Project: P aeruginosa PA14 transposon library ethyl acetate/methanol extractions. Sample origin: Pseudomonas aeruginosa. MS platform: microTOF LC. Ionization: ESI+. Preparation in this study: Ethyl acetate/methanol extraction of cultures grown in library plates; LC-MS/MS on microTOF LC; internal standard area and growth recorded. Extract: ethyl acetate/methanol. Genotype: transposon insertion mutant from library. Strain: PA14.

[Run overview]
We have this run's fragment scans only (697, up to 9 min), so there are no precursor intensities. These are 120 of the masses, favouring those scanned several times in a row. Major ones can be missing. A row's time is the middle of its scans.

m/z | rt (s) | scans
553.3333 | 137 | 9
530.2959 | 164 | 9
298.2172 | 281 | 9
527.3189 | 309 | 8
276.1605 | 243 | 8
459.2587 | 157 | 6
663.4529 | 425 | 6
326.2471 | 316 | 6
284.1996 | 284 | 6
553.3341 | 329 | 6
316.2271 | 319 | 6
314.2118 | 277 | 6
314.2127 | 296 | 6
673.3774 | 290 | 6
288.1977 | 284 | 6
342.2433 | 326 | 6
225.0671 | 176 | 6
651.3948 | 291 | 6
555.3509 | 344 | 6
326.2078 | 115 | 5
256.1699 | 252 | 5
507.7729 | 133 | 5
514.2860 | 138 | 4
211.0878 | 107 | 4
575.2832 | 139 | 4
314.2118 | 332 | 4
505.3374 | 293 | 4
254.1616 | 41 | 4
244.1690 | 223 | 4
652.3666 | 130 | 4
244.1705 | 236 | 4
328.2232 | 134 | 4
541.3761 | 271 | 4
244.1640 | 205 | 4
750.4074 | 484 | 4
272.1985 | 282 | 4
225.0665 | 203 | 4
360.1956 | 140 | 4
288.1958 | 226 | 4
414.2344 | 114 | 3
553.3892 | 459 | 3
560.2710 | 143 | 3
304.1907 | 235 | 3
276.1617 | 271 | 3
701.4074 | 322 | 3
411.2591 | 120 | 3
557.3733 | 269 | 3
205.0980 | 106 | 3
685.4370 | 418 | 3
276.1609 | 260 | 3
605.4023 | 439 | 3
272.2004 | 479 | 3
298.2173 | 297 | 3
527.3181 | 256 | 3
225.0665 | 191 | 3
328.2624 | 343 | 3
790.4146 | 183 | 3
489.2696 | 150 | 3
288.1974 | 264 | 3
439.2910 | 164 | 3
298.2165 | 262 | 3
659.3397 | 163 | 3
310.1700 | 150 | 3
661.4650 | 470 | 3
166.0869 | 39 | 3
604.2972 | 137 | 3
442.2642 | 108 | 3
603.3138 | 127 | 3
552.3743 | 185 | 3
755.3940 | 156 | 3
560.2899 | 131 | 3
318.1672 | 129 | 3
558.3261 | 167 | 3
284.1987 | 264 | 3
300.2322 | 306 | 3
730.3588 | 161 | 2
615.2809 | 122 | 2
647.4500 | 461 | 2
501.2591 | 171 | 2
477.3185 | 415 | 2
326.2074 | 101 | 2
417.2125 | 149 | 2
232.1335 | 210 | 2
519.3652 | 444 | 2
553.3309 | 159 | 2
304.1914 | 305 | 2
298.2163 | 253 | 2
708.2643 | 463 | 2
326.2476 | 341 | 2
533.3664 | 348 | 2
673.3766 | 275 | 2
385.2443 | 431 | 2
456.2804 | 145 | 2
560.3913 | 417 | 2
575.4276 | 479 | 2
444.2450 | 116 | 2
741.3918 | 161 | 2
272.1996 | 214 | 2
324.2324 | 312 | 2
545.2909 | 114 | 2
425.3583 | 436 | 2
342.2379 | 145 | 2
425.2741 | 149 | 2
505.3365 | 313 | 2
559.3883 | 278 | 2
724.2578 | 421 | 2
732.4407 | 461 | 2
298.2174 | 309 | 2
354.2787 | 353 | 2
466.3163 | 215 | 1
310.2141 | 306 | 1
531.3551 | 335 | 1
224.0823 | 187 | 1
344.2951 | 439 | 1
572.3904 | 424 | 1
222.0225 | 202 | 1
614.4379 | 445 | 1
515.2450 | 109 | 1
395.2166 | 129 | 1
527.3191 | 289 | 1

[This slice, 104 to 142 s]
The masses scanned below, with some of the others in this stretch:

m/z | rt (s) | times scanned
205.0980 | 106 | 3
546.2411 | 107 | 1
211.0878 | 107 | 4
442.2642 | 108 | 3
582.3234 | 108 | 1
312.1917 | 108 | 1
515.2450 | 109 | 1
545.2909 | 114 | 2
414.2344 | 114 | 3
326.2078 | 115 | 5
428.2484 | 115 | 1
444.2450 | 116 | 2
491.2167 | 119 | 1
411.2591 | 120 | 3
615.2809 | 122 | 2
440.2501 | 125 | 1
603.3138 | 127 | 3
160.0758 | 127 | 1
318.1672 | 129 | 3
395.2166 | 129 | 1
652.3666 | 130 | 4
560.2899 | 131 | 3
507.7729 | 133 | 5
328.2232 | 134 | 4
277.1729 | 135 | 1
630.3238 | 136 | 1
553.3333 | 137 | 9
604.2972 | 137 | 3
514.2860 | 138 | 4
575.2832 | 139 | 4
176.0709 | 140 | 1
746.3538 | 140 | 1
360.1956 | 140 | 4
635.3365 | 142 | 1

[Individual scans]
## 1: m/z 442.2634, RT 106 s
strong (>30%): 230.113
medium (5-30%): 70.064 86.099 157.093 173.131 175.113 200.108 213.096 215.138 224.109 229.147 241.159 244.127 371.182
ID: Ion formula probably C20H36N5O6+. This scan alone may not settle the call. (p = 0.72).
Assigned peaks:
241.159: C17H21O+
230.113: C9H16N3O4+
229.147: C13H17N4+
224.109: C15H14NO+
215.138: C10H19N2O3+
200.108: C13H14NO+
175.113: C12H15O+
173.131: C13H17+
70.064: C4H8N+

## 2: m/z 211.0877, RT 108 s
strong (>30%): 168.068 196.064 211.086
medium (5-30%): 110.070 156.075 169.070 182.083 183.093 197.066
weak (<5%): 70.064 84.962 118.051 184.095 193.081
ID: Likely Pyocyanin, C[n+]1c2ccccc2nc2c([O-])cccc21 (C13H10N2O, [M+H]+). (p = 0.88). Class: Diazanaphthalenes.
Structure candidates for C13H10N2O [M+H]+, most likely first:
Pyocyanin, C[n+]1c2ccccc2nc2c([O-])cccc21 (88%)
something else (12%)
Assigned peaks:
211.086: C13H11N2O+ precursor
183.093: C12H11N2+ (CO lost)

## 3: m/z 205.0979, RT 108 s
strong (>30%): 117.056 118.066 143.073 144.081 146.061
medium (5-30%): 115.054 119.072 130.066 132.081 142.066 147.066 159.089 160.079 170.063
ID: Likely Tryptophan, NC(Cc1c[nH]c2ccccc12)C(=O)O (C11H12N2O2, [M+H]+). (p = 0.70). Class: Indoles and derivatives.
Structure candidates for C11H12N2O2 [M+H]+, most likely first:
Tryptophan, NC(Cc1c[nH]c2ccccc12)C(=O)O (70%)
something else (30%)
Assigned peaks:
146.061: C9H8NO+ (C2H5NO lost)
144.081: C10H10N+ (CH3NO2 lost)
142.066: C10H8N+ (CH5NO2 lost)
132.081: C9H10N+ (*Cc1c[nH]c2ccccc12)
130.066: C9H8N+ indolylmethyl (quinolinium)
118.066: C8H8N+ (*c1c[nH]c2ccccc12)
115.054: C9H7+ (C2H6N2O2 lost)

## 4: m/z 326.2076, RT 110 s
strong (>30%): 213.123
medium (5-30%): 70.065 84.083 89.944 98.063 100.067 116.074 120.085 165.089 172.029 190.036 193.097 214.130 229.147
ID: Ion C16H28N3O4+, likely [M+H]+ of C16H27N3O4; structure open. (p = 0.82).
Structure candidates for C16H27N3O4 [M+H]+, most likely first:
Ile-Pro-Pro, CCC(C)C(N)C(=O)N1CCCC1C(=O)N1CCCC1C(=O)O (35%)
Leu-Pro-Pro, CC(C)CC(N)C(=O)N1CCCC1C(=O)N1CCCC1C(=O)O (34%)
something else (31%)
Assigned peaks:
213.123: C10H17N2O3+
193.097: C10H13N2O2+
165.089: C5H13N2O4+
70.065: C4H8N+

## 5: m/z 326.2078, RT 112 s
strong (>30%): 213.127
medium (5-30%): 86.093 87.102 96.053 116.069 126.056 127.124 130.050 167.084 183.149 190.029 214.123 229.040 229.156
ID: Ion formula probably C16H28N3O4+. (p = 0.59).
Structure candidates for C16H27N3O4 [M+H]+, most likely first:
Ile-Pro-Pro, CCC(C)C(N)C(=O)N1CCCC1C(=O)N1CCCC1C(=O)O (39%)
Leu-Pro-Pro, CC(C)CC(N)C(=O)N1CCCC1C(=O)N1CCCC1C(=O)O (12%)
something else (49%)
Assigned peaks:
229.156: C11H21N2O3+ (C5H7NO lost)
214.123: C14H16NO+
213.127: C15H17O+
183.149: C10H19N2O+
167.084: C13H11+
130.050: C5H8NO3+
127.124: C7H15N2+
126.056: C6H8NO2+

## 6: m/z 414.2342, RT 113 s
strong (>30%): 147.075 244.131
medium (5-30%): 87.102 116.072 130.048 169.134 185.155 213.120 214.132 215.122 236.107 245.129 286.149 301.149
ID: Ion formula probably C18H32N5O6+. This scan alone may not settle the call. (p = 0.72).
Assigned peaks:
301.149: C12H21N4O5+
286.149: C11H20N5O4+
236.107: C16H14NO+
213.120: C5H17N4O5+
185.155: C11H21O2+
169.134: C9H17N2O+
147.075: C5H11N2O3+
116.072: C5H10NO2+

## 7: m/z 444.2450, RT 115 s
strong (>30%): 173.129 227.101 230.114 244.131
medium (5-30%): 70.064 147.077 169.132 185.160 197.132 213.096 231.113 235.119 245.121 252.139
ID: Ion C19H34N5O7+, likely [M+H]+ of C19H33N5O7; structure open. This scan alone may not settle the call. (p = 0.78).
Structure candidates for C19H33N5O7 [M+H]+, most likely first:
CC(C)C(NC(=O)C1CCCN1C(=O)C(NC(=O)C(N)CCC(N)=O)C(C)O)C(=O)O (in silico) (10%)
something else (90%)
Assigned peaks:
252.139: C17H18NO+
231.113: C13H15N2O2+
230.114: C9H16N3O4+
227.101: C10H15N2O4+
197.132: C15H17+
173.129: C8H17N2O2+
147.077: C5H11N2O3+
70.064: C4H8N+

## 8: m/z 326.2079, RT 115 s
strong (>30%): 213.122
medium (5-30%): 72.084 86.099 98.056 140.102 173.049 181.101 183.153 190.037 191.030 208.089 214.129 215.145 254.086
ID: Ion C16H28N3O4+, likely [M+H]+ of C16H27N3O4; structure open. (p = 0.80).
Structure candidates for C16H27N3O4 [M+H]+, most likely first:
Ile-Pro-Pro, CCC(C)C(N)C(=O)N1CCCC1C(=O)N1CCCC1C(=O)O (39%)
Leu-Pro-Pro, CC(C)CC(N)C(=O)N1CCCC1C(=O)N1CCCC1C(=O)O (30%)
something else (31%)
Assigned peaks:
215.145: C15H19O+
213.122: C10H17N2O3+
181.101: C14H13+

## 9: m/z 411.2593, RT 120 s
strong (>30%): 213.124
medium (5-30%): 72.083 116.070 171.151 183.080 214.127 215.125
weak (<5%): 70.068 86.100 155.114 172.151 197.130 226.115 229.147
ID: [M+H]+ of C20H34N4O5; probably CC(C)C(N)C(=O)NC(C(=O)N1CCCC1C(=O)N1CCCC1C(=O)O)C(C)C or a near isomer. (p = 0.73). Class: Polypeptides.
Assigned peaks:
213.124: C10H17N2O3+
183.080: C13H11O+
171.151: C9H19N2O+
116.070: C5H10NO2+

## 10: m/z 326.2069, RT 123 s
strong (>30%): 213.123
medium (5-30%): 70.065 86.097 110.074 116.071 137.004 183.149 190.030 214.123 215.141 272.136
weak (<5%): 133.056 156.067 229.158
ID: [M+H]+ of C16H27N3O4; a weak lead is Ile-Pro-Pro, CCC(C)C(N)C(=O)N1CCCC1C(=O)N1CCCC1C(=O)O or something close to it. (p = 0.51). Class: Polypeptides.
Structure candidates for C16H27N3O4 [M+H]+, most likely first:
Ile-Pro-Pro, CCC(C)C(N)C(=O)N1CCCC1C(=O)N1CCCC1C(=O)O (33%)
Leu-Pro-Pro, CC(C)CC(N)C(=O)N1CCCC1C(=O)N1CCCC1C(=O)O (30%)
something else (37%)
Assigned peaks:
214.123: C14H16NO+
213.123: C10H17N2O3+
183.149: C10H19N2O+
116.071: C5H10NO2+
86.097: C5H12N+
70.065: C4H8N+

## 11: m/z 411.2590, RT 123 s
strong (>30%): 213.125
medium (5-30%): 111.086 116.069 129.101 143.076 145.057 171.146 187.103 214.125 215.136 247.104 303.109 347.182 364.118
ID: [M+H]+ of C20H34N4O5; a weak lead is CC(C)C(N)C(=O)NC(C(=O)N1CCCC1C(=O)N1CCCC1C(=O)O)C(C)C or something close to it. This scan alone may not settle the call. (p = 0.60).
Assigned peaks:
247.104: C8H15N4O5+
129.101: C6H13N2O+

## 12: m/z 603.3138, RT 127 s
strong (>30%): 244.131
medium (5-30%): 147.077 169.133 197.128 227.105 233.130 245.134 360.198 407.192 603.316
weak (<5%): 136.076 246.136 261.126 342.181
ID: [M+H]+ of C29H42N6O8; probably CC(C)C(N)C(=O)N1CCCC1C(=O)NC(Cc1ccc(O)cc1)C(=O)N1CCCC1C(=O)NC(CCC(N)=O)C(=O)O or a near isomer. (p = 0.77). Class: Polypeptides.
Assigned peaks:
603.316: C29H43N6O8+ precursor
197.128: C10H17N2O2+
169.133: C9H17N2O+
147.077: C5H11N2O3+
136.076: C8H10NO+

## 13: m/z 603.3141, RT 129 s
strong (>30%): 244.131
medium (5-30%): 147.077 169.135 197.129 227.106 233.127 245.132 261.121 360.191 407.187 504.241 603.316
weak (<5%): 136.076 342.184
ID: [M+H]+ of C29H42N6O8; probably CC(C)C(N)C(=O)N1CCCC1C(=O)NC(Cc1ccc(O)cc1)C(=O)N1CCCC1C(=O)NC(CCC(N)=O)C(=O)O or a near isomer. (p = 0.78). Class: Polypeptides.
Assigned peaks:
603.316: C29H43N6O8+ precursor
504.241: C24H34N5O7+ (C5H9NO lost)
197.129: C10H17N2O2+
169.135: C9H17N2O+
147.077: C5H11N2O3+

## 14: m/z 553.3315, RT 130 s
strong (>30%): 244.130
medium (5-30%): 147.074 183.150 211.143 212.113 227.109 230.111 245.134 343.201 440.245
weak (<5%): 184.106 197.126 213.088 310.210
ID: [M+H]+ of C26H44N6O7; a weak lead is CC(C)CC(N)C(=O)N1CCCC1C(=O)NC(C(=O)N1CCCC1C(=O)NC(CCC(N)=O)C(=O)O)C(C)C or something close to it. (p = 0.50).
Assigned peaks:
244.130: C10H18N3O4+
211.143: C11H19N2O2+
197.126: C5H17N4O4+
183.150: C10H19N2O+

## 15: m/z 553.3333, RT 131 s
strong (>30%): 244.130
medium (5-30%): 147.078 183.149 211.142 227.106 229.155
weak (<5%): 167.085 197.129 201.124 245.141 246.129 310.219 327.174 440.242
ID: [M+H]+ of C26H44N6O7; a weak lead is CC(C)CC(N)C(=O)N1CCCC1C(=O)NC(C(=O)N1CCCC1C(=O)NC(CCC(N)=O)C(=O)O)C(C)C or something close to it. (p = 0.50).
Assigned peaks:
244.130: C10H18N3O4+
229.155: C11H21N2O3+
201.124: C9H17N2O3+
197.129: C10H17N2O2+
183.149: C10H19N2O+

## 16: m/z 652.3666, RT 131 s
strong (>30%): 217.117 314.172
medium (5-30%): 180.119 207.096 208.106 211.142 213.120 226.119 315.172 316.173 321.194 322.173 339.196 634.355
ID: Ion C30H50N7O9+, likely [M+H]+ of C30H49N7O9; structure open. (p = 0.85). Class: Polypeptides.
Structure candidates for C30H49N7O9 [M+H]+, most likely first:
CC(C)CC(NC(=O)C1CCCN1C(=O)C(N)CCC(N)=O)C(=O)N1CCCC1C(=O)N1CCCC1C(=O)NC(C(=O)O)C(C)O (in silico) (13%)
something else (87%)
Assigned peaks:
634.355: C30H48N7O8+ (H2O lost)
226.119: C10H16N3O3+
217.117: C9H17N2O4+
213.120: C5H17N4O5+

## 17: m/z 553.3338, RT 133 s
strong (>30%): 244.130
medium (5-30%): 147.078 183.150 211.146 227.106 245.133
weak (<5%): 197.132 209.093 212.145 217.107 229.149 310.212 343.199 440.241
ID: [M+H]+ of C26H44N6O7; a weak lead is CC(C)CC(N)C(=O)N1CCCC1C(=O)NC(C(=O)N1CCCC1C(=O)NC(CCC(N)=O)C(=O)O)C(C)C or something close to it. (p = 0.54).
Assigned peaks:
244.130: C10H18N3O4+
212.145: C15H18N+
211.146: C11H19N2O2+
183.150: C10H19N2O+
147.078: C5H11N2O3+

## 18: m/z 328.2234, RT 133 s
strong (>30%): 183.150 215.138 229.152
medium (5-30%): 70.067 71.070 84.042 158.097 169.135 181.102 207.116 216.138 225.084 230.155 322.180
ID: Ion C16H30N3O4+, likely [M+H]+ of C16H29N3O4; structure open. (p = 0.94).
Structure candidates for C16H29N3O4 [M+H]+, most likely first:
Ile-Pro-Val, CCC(C)C(N)C(=O)N1CCCC1C(=O)NC(C(=O)O)C(C)C (29%)
Leu-Pro-Val, CC(C)CC(N)C(=O)N1CCCC1C(=O)NC(C(=O)O)C(C)C (10%)
CCC(C)C(NC(=O)C1CCCN1C(=O)C(N)C(C)C)C(=O)O (3%)
something else (58%)
Assigned peaks:
229.152: C11H21N2O3+ (C5H9NO lost)
215.138: C10H19N2O3+
183.150: C10H19N2O+
181.102: C14H13+
169.135: C9H17N2O+
158.097: C11H12N+
70.067: C4H8N+

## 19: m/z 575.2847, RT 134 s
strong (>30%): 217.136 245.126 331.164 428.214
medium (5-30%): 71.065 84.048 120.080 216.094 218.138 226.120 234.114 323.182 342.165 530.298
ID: [M+H]+ of C27H38N6O8; a weak lead is NC(=O)CCC(NC(=O)C1CCCN1C(=O)C1CCCN1C(=O)C(N)Cc1ccccc1)C(=O)NC(CO)C(=O)O or something close to it. (p = 0.66). Class: Polypeptides. This scan alone may not settle the call.
Assigned peaks:
234.114: C13H16NO3+
226.120: C10H16N3O3+
217.136: C13H17N2O+
120.080: C8H10N+

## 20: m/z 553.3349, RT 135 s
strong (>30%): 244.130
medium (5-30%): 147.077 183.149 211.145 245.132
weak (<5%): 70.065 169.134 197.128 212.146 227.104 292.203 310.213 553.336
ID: [M+H]+ of C26H44N6O7; a weak lead is CC(C)CC(N)C(=O)N1CCCC1C(=O)NC(C(=O)N1CCCC1C(=O)NC(CCC(N)=O)C(=O)O)C(C)C or something close to it. (p = 0.54).
Assigned peaks:
553.336: C26H45N6O7+ precursor
244.130: C10H18N3O4+
211.145: C11H19N2O2+
183.149: C10H19N2O+
147.077: C5H11N2O3+

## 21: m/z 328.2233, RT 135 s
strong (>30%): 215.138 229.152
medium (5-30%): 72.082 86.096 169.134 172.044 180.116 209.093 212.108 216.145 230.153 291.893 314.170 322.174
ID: Ion formula probably C16H30N3O4+. (p = 0.79).
Structure candidates for C16H29N3O4 [M+H]+, most likely first:
CCC(C)C(NC(=O)C1CCCN1C(=O)C(N)C(C)C)C(=O)O (8%)
Diprotin B, CC(C)CC(NC(=O)C1CCCN1C(=O)C(N)C(C)C)C(=O)O (6%)
Ile-Pro-Val, CCC(C)C(N)C(=O)N1CCCC1C(=O)NC(C(=O)O)C(C)C (6%)
something else (80%)
Assigned peaks:
229.152: C11H21N2O3+ (C5H9NO lost)
215.138: C10H19N2O3+
169.134: C9H17N2O+
86.096: C5H12N+
72.082: C4H10N+

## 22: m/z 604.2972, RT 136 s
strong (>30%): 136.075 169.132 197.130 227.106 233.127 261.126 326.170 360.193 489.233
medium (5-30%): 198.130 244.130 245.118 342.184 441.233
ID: [M+H]+ of C29H41N5O9; a weak lead is beta-casochemotide-1, CC(C)C(NC(=O)C1CCCN1C(=O)C(N)Cc1ccc(O)cc1)C(=O)NC(CCC(=O)O)C(=O)N1CCCC1C(=O)O or something close to it. (p = 0.51). Class: Polypeptides. This scan alone may not settle the call.
Structure candidates for C29H41N5O9 [M+H]+, most likely first:
beta-casochemotide-1, CC(C)C(NC(=O)C1CCCN1C(=O)C(N)Cc1ccc(O)cc1)C(=O)NC(CCC(=O)O)C(=O)N1CCCC1C(=O)O (37%)
something else (63%)
Assigned peaks:
489.233: C24H33N4O7+
245.118: C15H17O3+
244.130: C10H18N3O4+
227.106: C15H15O2+
197.130: C10H17N2O2+
136.075: C8H10NO+

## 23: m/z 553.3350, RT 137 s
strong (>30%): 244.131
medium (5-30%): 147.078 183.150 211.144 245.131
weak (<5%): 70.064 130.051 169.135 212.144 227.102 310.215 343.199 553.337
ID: [M+H]+ of C26H44N6O7; a weak lead is CC(C)CC(N)C(=O)N1CCCC1C(=O)NC(C(=O)N1CCCC1C(=O)NC(CCC(N)=O)C(=O)O)C(C)C or something close to it. (p = 0.54).
Assigned peaks:
553.337: C26H45N6O7+ precursor
211.144: C11H19N2O2+
183.150: C10H19N2O+
169.135: C9H17N2O+
147.078: C5H11N2O3+

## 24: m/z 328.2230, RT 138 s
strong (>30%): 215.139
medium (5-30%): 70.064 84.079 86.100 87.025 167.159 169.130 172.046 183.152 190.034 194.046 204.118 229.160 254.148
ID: Ion C16H30N3O4+, likely [M+H]+ of C16H29N3O4; structure open. (p = 0.81).
Assigned peaks:
254.148: C12H20N3O3+ (C4H10O lost)
215.139: C10H19N2O3+
70.064: C4H8N+

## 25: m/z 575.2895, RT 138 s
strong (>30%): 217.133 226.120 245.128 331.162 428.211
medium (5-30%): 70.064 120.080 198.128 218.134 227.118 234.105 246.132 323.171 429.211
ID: Ion formula probably C27H39N6O8+. This scan alone may not settle the call. (p = 0.59).
Structure candidates for C27H38N6O8 [M+H]+, most likely first:
NC(=O)CCC(NC(=O)C1CCCN1C(=O)C1CCCN1C(=O)C(N)Cc1ccccc1)C(=O)NC(CO)C(=O)O (41%)
something else (59%)
Assigned peaks:
245.128: C14H17N2O2+
234.105: C15H12N3+
227.118: C14H15N2O+
226.120: C10H16N3O3+
217.133: C13H17N2O+
198.128: C14H16N+
120.080: C8H10N+
70.064: C4H8N+

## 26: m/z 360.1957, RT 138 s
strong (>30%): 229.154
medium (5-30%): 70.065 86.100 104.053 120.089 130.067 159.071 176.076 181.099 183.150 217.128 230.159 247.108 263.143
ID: Ion C16H30N3O4S+, likely [M+H]+ of C16H29N3O4S; structure open. (p = 0.74).
Structure candidates for C16H29N3O4S [M+H]+, most likely first:
Met-Pro-Ile, CCC(C)C(NC(=O)C1CCCN1C(=O)C(N)CCSC)C(=O)O (32%)
CSCCC(N)C(=O)N1CCC(C(=O)NC(C(=O)O)C(C)C)CC1 (12%)
Met-Pro-Leu, CSCCC(N)C(=O)N1CCCC1C(=O)NC(CC(C)C)C(=O)O (10%)
Ile-Pro-Met, CCC(C)C(N)C(=O)N1CCCC1C(=O)NC(CCSC)C(=O)O (4%)
something else (42%)
Assigned peaks:
263.143: C11H23N2O3S+ (C5H7NO lost)
229.154: C11H21N2O3+
217.128: C11H21O2S+
183.150: C10H19N2O+
104.053: C4H10NS+
70.065: C4H8N+

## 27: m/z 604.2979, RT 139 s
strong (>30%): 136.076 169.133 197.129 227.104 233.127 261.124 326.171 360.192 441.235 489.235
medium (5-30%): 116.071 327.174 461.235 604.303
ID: [M+H]+ of C29H41N5O9; probably beta-casochemotide-1, CC(C)C(NC(=O)C1CCCN1C(=O)C(N)Cc1ccc(O)cc1)C(=O)NC(CCC(=O)O)C(=O)N1CCCC1C(=O)O or a near isomer. (p = 0.74). Class: Polypeptides.
Assigned peaks:
604.303: C29H42N5O9+ precursor
489.235: C24H33N4O7+
461.235: C23H33N4O6+
261.124: C14H17N2O3+
227.104: C10H15N2O4+
197.129: C10H17N2O2+
169.133: C9H17N2O+
136.076: C8H10NO+
116.071: C5H10NO2+

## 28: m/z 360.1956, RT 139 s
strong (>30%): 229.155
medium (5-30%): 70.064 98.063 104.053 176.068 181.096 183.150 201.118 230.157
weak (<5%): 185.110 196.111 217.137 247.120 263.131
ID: Ion C16H30N3O4S+, likely [M+H]+ of C16H29N3O4S; structure open. (p = 0.74).
Structure candidates for C16H29N3O4S [M+H]+, most likely first:
Met-Pro-Ile, CCC(C)C(NC(=O)C1CCCN1C(=O)C(N)CCSC)C(=O)O (39%)
Met-Pro-Leu, CSCCC(N)C(=O)N1CCCC1C(=O)NC(CC(C)C)C(=O)O (9%)
CSCCC(N)C(=O)N1CCC(C(=O)NC(C(=O)O)C(C)C)CC1 (6%)
something else (46%)
Assigned peaks:
263.131: C12H23O4S+ (C4H7N3 lost)
229.155: C11H21N2O3+
185.110: C9H17N2S+
183.150: C10H19N2O+
181.096: C9H13N2O2+
176.068: C5H10N3O4+
104.053: C4H10NS+
70.064: C4H8N+

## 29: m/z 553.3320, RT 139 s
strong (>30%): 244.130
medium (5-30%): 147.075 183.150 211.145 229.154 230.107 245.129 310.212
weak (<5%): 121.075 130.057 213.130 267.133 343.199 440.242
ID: Ion C26H45N6O7+, likely [M+H]+ of C26H44N6O7; structure open. This scan alone may not settle the call. (p = 0.73).
Assigned peaks:
245.129: C14H17N2O2+
244.130: C10H18N3O4+
229.154: C11H21N2O3+
211.145: C11H19N2O2+
183.150: C10H19N2O+

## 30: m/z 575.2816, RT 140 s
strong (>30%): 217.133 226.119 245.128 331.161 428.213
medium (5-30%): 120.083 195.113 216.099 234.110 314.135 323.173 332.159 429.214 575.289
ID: [M+H]+ of C27H38N6O8; probably NC(=O)CCC(NC(=O)C1CCCN1C(=O)C1CCCN1C(=O)C(N)Cc1ccccc1)C(=O)NC(CO)C(=O)O or a near isomer. (p = 0.73). Class: Polypeptides.
Assigned peaks:
575.289: C27H39N6O8+ precursor
245.128: C14H17N2O2+
226.119: C10H16N3O3+
217.133: C13H17N2O+
195.113: C10H15N2O2+

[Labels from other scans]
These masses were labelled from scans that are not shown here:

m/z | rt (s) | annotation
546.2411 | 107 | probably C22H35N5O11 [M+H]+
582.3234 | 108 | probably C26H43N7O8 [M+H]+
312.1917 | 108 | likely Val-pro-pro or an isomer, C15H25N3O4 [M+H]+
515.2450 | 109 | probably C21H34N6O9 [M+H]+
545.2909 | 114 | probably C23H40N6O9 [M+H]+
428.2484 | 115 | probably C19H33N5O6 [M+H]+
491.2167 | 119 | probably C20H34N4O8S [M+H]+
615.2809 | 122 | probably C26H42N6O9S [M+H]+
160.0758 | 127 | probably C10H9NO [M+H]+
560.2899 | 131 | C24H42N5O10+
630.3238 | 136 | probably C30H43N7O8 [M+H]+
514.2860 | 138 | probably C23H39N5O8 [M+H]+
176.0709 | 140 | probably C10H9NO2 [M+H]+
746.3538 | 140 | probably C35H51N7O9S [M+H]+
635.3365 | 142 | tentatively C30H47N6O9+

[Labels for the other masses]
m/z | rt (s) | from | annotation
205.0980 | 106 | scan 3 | likely Tryptophan, C11H12N2O2 [M+H]+
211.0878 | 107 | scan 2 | likely Pyocyanin, C13H10N2O [M+H]+
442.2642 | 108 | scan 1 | tentatively C20H36N5O6+
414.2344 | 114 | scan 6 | tentatively C18H32N5O6+
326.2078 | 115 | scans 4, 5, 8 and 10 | tentatively Ile-Pro-Pro or an isomer, C16H27N3O4 [M+H]+
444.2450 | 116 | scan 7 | probably C19H33N5O7 [M+H]+
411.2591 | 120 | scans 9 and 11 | likely CC(C)C(N)C(=O)NC(C(=O)N1CCCC1C(=O)N1CCCC1C(=O)O)C(C)C or an isomer, C20H34N4O5 [M+H]+
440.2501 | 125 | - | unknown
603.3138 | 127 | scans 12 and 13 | likely CC(C)C(N)C(=O)N1CCCC1C(=O)NC(Cc1ccc(O)cc1)C(=O)N1CCCC1C(=O)NC(CCC(N)=O)C(=O)O or an isomer, C29H42N6O8 [M+H]+
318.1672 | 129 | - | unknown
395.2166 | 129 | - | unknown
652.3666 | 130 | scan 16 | probably C30H49N7O9 [M+H]+
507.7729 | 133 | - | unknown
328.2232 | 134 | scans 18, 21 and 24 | probably C16H29N3O4 [M+H]+
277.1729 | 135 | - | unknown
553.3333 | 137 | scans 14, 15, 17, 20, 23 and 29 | tentatively CC(C)CC(N)C(=O)N1CCCC1C(=O)NC(C(=O)N1CCCC1C(=O)NC(CCC(N)=O)C(=O)O)C(C)C or an isomer, C26H44N6O7 [M+H]+
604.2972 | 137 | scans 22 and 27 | likely beta-casochemotide-1 or an isomer, C29H41N5O9 [M+H]+
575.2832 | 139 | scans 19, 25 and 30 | likely NC(=O)CCC(NC(=O)C1CCCN1C(=O)C1CCCN1C(=O)C(N)Cc1ccccc1)C(=O)NC(CO)C(=O)O or an isomer, C27H38N6O8 [M+H]+
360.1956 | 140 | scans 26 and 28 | probably C16H29N3O4S [M+H]+